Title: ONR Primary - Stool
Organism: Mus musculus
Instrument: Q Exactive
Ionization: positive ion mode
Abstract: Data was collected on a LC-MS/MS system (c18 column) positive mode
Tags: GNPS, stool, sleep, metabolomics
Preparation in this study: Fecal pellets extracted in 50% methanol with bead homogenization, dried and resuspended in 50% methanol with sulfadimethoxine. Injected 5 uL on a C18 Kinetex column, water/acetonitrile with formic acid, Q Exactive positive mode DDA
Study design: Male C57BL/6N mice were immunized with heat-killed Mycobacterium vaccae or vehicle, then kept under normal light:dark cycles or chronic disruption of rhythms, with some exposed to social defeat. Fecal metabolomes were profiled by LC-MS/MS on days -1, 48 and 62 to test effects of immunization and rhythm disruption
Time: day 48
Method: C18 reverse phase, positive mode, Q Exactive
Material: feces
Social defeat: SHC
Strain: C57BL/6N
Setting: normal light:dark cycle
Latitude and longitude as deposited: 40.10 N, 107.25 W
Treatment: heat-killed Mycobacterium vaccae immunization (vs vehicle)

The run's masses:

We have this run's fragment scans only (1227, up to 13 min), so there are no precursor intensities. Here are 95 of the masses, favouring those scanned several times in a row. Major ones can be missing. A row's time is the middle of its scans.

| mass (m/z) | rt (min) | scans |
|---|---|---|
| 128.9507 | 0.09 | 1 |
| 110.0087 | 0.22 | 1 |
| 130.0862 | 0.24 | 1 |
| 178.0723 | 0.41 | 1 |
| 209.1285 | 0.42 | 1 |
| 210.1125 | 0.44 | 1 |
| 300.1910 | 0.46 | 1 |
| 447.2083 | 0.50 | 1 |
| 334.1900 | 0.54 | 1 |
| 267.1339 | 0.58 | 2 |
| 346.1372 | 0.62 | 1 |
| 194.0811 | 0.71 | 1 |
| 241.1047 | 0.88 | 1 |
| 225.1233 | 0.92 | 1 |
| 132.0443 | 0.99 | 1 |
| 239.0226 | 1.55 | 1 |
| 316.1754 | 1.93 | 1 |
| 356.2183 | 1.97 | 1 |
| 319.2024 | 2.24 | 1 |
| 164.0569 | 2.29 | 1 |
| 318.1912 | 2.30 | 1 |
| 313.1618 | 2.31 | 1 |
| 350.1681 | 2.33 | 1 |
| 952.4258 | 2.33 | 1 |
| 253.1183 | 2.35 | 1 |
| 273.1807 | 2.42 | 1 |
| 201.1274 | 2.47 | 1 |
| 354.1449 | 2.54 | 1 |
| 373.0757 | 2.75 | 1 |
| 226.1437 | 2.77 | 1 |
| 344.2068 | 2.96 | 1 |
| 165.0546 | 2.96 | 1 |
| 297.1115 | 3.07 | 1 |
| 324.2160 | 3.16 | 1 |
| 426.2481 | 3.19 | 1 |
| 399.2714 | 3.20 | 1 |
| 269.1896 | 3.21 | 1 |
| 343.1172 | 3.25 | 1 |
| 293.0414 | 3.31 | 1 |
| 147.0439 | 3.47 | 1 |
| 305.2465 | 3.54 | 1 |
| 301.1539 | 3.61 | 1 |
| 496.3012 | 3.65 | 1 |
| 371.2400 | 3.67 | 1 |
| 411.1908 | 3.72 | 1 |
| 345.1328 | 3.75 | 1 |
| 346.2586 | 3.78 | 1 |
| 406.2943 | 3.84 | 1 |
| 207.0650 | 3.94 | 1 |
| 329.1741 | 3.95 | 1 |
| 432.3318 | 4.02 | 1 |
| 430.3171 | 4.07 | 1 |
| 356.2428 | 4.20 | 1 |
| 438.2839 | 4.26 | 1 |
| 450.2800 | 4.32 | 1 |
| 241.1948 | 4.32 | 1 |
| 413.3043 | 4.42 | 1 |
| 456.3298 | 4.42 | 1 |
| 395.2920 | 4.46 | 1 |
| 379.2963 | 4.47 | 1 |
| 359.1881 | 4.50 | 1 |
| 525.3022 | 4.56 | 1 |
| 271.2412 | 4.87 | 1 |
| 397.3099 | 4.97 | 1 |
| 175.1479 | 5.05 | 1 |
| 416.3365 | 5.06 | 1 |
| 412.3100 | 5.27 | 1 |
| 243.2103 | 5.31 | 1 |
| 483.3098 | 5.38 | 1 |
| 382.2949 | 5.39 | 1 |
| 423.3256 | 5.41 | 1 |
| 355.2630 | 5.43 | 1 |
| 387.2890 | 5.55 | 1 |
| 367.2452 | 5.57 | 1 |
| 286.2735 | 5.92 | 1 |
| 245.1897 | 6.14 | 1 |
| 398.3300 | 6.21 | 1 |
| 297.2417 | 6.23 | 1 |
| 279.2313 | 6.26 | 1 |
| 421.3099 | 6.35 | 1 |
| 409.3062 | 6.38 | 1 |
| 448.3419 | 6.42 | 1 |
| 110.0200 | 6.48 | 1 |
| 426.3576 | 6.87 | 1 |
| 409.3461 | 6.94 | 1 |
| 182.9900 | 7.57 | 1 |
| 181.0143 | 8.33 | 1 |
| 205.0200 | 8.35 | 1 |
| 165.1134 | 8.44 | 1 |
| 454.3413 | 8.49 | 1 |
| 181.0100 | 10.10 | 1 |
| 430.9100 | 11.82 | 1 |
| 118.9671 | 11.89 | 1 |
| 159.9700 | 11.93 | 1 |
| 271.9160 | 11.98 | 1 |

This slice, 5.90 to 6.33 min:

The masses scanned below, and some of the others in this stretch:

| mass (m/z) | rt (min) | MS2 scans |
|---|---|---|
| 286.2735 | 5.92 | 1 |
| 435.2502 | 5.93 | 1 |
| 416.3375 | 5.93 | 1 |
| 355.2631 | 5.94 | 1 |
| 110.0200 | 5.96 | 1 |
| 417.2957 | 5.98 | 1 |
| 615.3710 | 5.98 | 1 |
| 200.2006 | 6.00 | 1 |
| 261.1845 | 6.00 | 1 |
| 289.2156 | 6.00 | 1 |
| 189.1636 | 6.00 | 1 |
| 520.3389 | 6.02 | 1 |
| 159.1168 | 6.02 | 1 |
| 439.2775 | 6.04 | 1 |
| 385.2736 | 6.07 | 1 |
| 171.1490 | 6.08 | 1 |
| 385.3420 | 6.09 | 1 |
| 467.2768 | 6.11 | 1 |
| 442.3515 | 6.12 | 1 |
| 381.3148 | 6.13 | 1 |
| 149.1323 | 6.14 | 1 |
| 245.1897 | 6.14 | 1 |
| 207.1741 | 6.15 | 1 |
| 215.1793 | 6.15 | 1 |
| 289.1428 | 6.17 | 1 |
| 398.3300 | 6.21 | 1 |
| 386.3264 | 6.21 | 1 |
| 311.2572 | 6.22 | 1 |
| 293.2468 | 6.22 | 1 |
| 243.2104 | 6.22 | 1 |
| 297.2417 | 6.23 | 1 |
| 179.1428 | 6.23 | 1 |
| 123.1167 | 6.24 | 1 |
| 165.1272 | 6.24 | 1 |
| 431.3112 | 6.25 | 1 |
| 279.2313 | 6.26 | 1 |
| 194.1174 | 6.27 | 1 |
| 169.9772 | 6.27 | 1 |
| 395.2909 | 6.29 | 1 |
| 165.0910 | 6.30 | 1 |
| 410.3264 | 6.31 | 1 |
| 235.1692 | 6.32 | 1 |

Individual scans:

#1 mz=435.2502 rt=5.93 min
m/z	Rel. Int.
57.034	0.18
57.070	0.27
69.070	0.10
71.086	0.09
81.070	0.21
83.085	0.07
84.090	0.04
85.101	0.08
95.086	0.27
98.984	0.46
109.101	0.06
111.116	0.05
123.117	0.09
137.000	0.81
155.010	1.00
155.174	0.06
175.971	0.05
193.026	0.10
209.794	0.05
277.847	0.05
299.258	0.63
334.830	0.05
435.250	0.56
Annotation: Tentatively the lipid LPG 15:0 (C21H43O9P, [M+H-2H2O]+).
Fragment ions:
- 435.250 = C21H40O7P+ precursor
- 299.258 = C18H35O3+
- 193.026 = C6H10O5P+
- 155.010 = C3H8O5P+
- 137.000 = C3H6O4P+
- 123.117 = C9H15+
- 109.101 = C8H13+
- 98.984 = H4O4P+
- 95.086 = C7H11+
- 85.101 = C6H13+
- 83.085 = C6H11+
- 81.070 = C6H9+
- 71.086 = C5H11+
- 69.070 = C5H9+
- 57.070 = C4H9+
- 57.034 = C3H5O+

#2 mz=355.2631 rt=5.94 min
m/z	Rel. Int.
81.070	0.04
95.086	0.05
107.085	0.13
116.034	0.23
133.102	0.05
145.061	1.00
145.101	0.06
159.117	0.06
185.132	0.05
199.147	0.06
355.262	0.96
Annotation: Composition C24H35O2+; not identified further. A better scan would help confirm this. Some main peaks are unassigned, so the spectrum may be mixed.

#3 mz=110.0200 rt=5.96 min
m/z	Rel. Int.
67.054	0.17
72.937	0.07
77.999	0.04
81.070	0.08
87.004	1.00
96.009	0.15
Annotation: Not annotated.

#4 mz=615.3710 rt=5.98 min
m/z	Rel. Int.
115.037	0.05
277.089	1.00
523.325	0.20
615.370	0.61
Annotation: Tentative composition C30H56NaO11+.
Fragment ions:
- 615.370 = C30H56NaO11+ precursor
- 277.089 = C9H18NaO8+
- 115.037 = C3H8NaO3+

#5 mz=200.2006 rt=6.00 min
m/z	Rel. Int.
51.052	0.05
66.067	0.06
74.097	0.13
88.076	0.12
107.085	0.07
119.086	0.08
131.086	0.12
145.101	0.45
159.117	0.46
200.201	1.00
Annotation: Ion C12H26NO+, likely [M+H]+ of C12H25NO; structure open.

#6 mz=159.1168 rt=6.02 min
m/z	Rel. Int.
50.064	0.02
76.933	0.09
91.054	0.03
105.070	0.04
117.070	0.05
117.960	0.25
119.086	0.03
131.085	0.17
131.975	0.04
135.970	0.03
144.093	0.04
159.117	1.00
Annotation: Composition C12H15+; not identified further. Possibly formed in the source.

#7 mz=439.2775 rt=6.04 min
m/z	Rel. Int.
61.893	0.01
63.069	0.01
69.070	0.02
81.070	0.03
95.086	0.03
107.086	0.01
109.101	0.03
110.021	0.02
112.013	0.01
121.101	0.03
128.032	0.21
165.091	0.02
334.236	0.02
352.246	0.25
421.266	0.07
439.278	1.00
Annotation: Tentative composition C21H40N2NaO6+.
Fragment ions:
- 439.278 = C21H40N2NaO6+ precursor
- 421.266 = C21H38N2NaO5+ loss of H2O
- 352.246 = C18H35NNaO4+ loss of C3H5NO2
- 334.236 = C18H33NNaO3+
- 165.091 = C10H13O2+
- 128.032 = C3H7NNaO3+
- 121.101 = C9H13+
- 110.021 = C3H5NNaO2+
- 109.101 = C8H13+
- 107.086 = C8H11+
- 95.086 = C7H11+
- 81.070 = C6H9+
- 69.070 = C5H9+

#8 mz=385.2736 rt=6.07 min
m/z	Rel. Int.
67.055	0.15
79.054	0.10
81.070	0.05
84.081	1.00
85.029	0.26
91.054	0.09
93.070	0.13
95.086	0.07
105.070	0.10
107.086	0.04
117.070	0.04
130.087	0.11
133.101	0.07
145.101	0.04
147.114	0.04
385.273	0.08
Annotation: Low-mass fragments fit 133.101 C10H13+, 130.087 C6H12NO2+, 105.070 C8H9+, 95.086 C7H11+, 93.070 C7H9+, 91.054 C7H7+, 85.029 C4H5O2+, 84.081 C5H10N+, 79.054 C6H7+, 67.055 C5H7+.

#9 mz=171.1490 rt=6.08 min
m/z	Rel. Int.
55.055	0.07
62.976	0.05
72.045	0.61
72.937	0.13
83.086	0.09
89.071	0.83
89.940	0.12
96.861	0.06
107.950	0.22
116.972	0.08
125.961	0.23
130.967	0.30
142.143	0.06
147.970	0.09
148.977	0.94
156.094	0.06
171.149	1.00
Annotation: Tentative composition C9H19N2O+.

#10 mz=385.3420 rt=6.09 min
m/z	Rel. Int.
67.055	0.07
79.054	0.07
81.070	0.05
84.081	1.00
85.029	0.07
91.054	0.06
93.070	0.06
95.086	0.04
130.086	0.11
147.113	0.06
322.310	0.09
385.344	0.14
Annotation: Ion C22H45N2O3+, likely [M+H]+ of C22H44N2O3; structure open.
Ranked candidates for C22H44N2O3 [M+H]+:
- 2-amino-6-(hexadecanoylamino)hexanoic acid, CCCCCCCCCCCCCCCC(=O)NCCCCC(N)C(=O)O: 0.18
- Lys-C16:0, CCCCCCCCCCCCCCCC(=O)NC(CCCCN)C(=O)O: 0.12
- not listed: 0.70
Fragment ions:
- 385.344 = C22H45N2O3+ precursor
- 322.310 = C21H40NO+ loss of CH5NO2
- 147.113 = C6H15N2O2+
- 130.086 = C6H12NO2+
- 95.086 = C7H11+
- 93.070 = C7H9+
- 91.054 = C7H7+
- 85.029 = C4H5O2+
- 84.081 = C5H10N+
- 81.070 = C6H9+
- 79.054 = C6H7+
- 67.055 = C5H7+

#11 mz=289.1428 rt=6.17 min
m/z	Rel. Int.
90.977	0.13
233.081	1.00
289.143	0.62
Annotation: Composition C17H21O4+; not identified further. A better scan would help confirm this.
Ranked candidates for C17H20O4 [M+H]+:
- CCCc1cc(=O)oc2cc(O)c3c(c12)OC(C)(C)CC3: 0.06
- CCc1cc(=O)oc2c3c(cc(OC)c12)OC(C)(C)CC3: 0.04
- 2,6-dimethoxy-5-methyl-3-(3-methylbut-2-enyl)chromen-4-one, COc1ccc2oc(OC)c(CC=C(C)C)c(=O)c2c1C: 0.04
- not listed: 0.86
Fragment ions:
- 289.143 = C17H21O4+ precursor
- 233.081 = C13H13O4+ loss of C4H8

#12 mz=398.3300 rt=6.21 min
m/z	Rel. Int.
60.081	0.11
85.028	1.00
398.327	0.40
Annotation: Low-mass fragments fit 85.028 C4H5O2+, 60.081 C3H10N+.

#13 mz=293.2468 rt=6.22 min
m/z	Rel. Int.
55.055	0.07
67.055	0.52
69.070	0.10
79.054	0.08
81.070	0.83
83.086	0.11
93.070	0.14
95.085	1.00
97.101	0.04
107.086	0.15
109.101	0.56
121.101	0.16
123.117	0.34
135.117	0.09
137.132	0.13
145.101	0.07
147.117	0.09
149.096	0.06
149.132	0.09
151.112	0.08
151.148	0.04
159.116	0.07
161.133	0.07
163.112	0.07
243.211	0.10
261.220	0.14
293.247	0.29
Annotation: Tentatively the lipid FA 18:3 methyl ester (C19H32O2, [M+H]+).
Fragment ions:
- 293.247 = C19H33O2+ precursor
- 261.220 = C18H29O+ loss of CH4O
- 243.211 = C18H27+
- 163.112 = C11H15O+
- 161.133 = C12H17+
- 159.116 = C12H15+
- 151.148 = C11H19+
- 151.112 = C10H15O+
- 149.132 = C11H17+
- 149.096 = C10H13O+
- 147.117 = C11H15+
- 145.101 = C11H13+
- 137.132 = C10H17+
- 135.117 = C10H15+
- 123.117 = C9H15+
- 121.101 = C9H13+
- 109.101 = C8H13+
- 107.086 = C8H11+
- 97.101 = C7H13+
- 95.085 = C7H11+
- 93.070 = C7H9+
- 83.086 = C6H11+
- 81.070 = C6H9+
- 79.054 = C6H7+
- 69.070 = C5H9+
- 67.055 = C5H7+
- 55.055 = C4H7+

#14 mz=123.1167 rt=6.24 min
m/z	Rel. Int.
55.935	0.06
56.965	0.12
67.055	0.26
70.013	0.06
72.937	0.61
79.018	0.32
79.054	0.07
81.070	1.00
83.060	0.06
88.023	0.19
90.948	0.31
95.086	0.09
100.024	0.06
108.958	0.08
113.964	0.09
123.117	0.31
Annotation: Composition C9H15+; not identified further.

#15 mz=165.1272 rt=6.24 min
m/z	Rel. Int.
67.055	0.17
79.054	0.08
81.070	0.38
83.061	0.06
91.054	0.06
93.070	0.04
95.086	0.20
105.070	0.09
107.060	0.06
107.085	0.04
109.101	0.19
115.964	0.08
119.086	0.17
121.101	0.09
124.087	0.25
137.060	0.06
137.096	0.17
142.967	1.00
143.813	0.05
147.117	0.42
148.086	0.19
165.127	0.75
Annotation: Composition C11H17O+; not identified further.
Fragment ions:
- 165.127 = C11H17O+ precursor
- 147.117 = C11H15+ loss of H2O
- 137.096 = C9H13O+ loss of C2H4
- 121.101 = C9H13+ loss of C2H4O
- 119.086 = C9H11+ loss of C2H6O
- 109.101 = C8H13+ loss of C3H4O
- 107.085 = C8H11+ loss of C3H6O
- 105.070 = C8H9+ loss of C3H8O
- 95.086 = C7H11+ loss of C4H6O
- 93.070 = C7H9+ loss of C4H8O
- 91.054 = C7H7+ loss of C4H10O
- 81.070 = C6H9+ loss of C5H8O
- 79.054 = C6H7+ loss of C5H10O
- 67.055 = C5H7+ loss of C6H10O

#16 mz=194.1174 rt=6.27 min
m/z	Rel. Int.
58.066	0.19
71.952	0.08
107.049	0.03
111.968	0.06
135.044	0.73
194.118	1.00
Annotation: Tentatively (4-carboxyphenyl)methyl-trimethylazanium, C[N+](C)(C)Cc1ccc(C(=O)O)cc1 (C11H16NO2, [M]+).
Ranked candidates for C11H16NO2 [M]+:
- (4-carboxyphenyl)methyl-trimethylazanium, C[N+](C)(C)Cc1ccc(C(=O)O)cc1: 0.57
- (3-carboxyphenyl)methyl-trimethylazanium, C[N+](C)(C)Cc1cccc(C(=O)O)c1: 0.06
- not listed: 0.37
Fragment ions:
- 194.118 = C11H16NO2+ precursor
- 135.044 = C8H7O2+ loss of C3H9N
- 107.049 = C7H7O+ loss of C4H9NO
- 58.066 = C3H8N+

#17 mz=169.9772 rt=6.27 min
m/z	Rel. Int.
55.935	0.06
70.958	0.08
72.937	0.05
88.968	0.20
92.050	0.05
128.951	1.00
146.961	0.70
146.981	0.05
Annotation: Reads as inorganic or metal-containing ion.

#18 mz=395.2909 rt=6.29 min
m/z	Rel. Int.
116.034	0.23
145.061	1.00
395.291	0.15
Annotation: Low-mass fragments fit 145.061 C5H9N2O3+, 116.034 C4H6NO3+. Candidate ion formulas, none certain: C22H39N2O4+ 0.42. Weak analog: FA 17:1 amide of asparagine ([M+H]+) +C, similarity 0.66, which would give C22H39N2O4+.

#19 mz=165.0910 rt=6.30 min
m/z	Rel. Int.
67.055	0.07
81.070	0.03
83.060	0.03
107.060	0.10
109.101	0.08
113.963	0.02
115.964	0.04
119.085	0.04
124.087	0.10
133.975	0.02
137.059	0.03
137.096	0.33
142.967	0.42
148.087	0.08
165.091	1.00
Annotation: Composition C10H13O2+; not identified further.

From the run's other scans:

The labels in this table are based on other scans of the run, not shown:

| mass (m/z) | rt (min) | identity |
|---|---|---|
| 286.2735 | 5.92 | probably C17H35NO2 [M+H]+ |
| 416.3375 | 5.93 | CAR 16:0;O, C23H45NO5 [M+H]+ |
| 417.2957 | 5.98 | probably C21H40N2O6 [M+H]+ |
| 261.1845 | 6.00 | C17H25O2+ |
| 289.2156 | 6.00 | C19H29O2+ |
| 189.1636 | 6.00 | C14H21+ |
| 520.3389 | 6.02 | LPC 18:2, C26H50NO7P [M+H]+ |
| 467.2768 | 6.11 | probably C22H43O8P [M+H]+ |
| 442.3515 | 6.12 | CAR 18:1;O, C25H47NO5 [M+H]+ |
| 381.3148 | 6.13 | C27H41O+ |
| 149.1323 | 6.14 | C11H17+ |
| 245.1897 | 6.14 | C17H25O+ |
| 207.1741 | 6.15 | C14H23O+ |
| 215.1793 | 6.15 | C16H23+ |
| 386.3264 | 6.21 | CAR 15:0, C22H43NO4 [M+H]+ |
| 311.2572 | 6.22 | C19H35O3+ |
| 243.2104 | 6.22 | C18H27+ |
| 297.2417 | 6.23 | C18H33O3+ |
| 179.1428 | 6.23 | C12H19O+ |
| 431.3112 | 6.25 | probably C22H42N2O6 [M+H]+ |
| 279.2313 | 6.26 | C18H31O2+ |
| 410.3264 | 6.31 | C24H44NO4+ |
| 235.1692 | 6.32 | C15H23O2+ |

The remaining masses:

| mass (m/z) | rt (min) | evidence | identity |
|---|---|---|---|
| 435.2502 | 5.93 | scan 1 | tentatively LPG 15:0, C21H43O9P [M+H-2H2O]+ |
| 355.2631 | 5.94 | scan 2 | probably C24H35O2+ (the spectrum may be mixed) |
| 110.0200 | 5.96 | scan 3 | unknown |
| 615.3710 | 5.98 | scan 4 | tentatively C30H56NaO11+ |
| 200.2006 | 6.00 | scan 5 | probably C12H25NO [M+H]+ |
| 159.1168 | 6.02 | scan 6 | probably C12H15+ |
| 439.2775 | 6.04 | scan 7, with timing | probably [M+Na]+ of the molecule that gives 417.2957 (C21H40N2O6) |
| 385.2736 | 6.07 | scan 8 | unknown |
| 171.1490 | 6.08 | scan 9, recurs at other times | tentatively C9H19N2O+ (perhaps background, or a peak's tail) |
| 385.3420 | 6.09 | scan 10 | probably C22H44N2O3 [M+H]+ |
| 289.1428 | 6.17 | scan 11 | probably C17H21O4+ |
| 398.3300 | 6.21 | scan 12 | unknown |
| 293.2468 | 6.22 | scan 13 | tentatively FA 18:3 methyl ester, C19H32O2 [M+H]+ |
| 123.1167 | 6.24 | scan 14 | probably C9H15+ |
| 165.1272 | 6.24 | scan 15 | C11H17O+ |
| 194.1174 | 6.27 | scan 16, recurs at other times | tentatively (4-carboxyphenyl)methyl-trimethylazanium, C11H16NO2 [M]+, usually a lab contaminant (perhaps background, or a peak's tail) |
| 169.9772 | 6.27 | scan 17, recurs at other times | probably an inorganic or metal-containing ion (perhaps background, or a peak's tail) |
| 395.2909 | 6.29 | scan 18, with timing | probably [M+H-2H2O]+ of the molecule that gives 431.3112 (C22H42N2O6) |
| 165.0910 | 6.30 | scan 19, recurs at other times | probably C10H13O2+ (perhaps background, or a peak's tail) |

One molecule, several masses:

- At 5.98 min, 2 masses probably come from one molecule, C21H40N2O6: 417.2957 [M+H]+ and 439.2775 [M+Na]+.
- At 6.25 min, 2 masses probably come from one molecule, C22H42N2O6: 431.3112 [M+H]+ and 395.2909 [M+H-2H2O]+.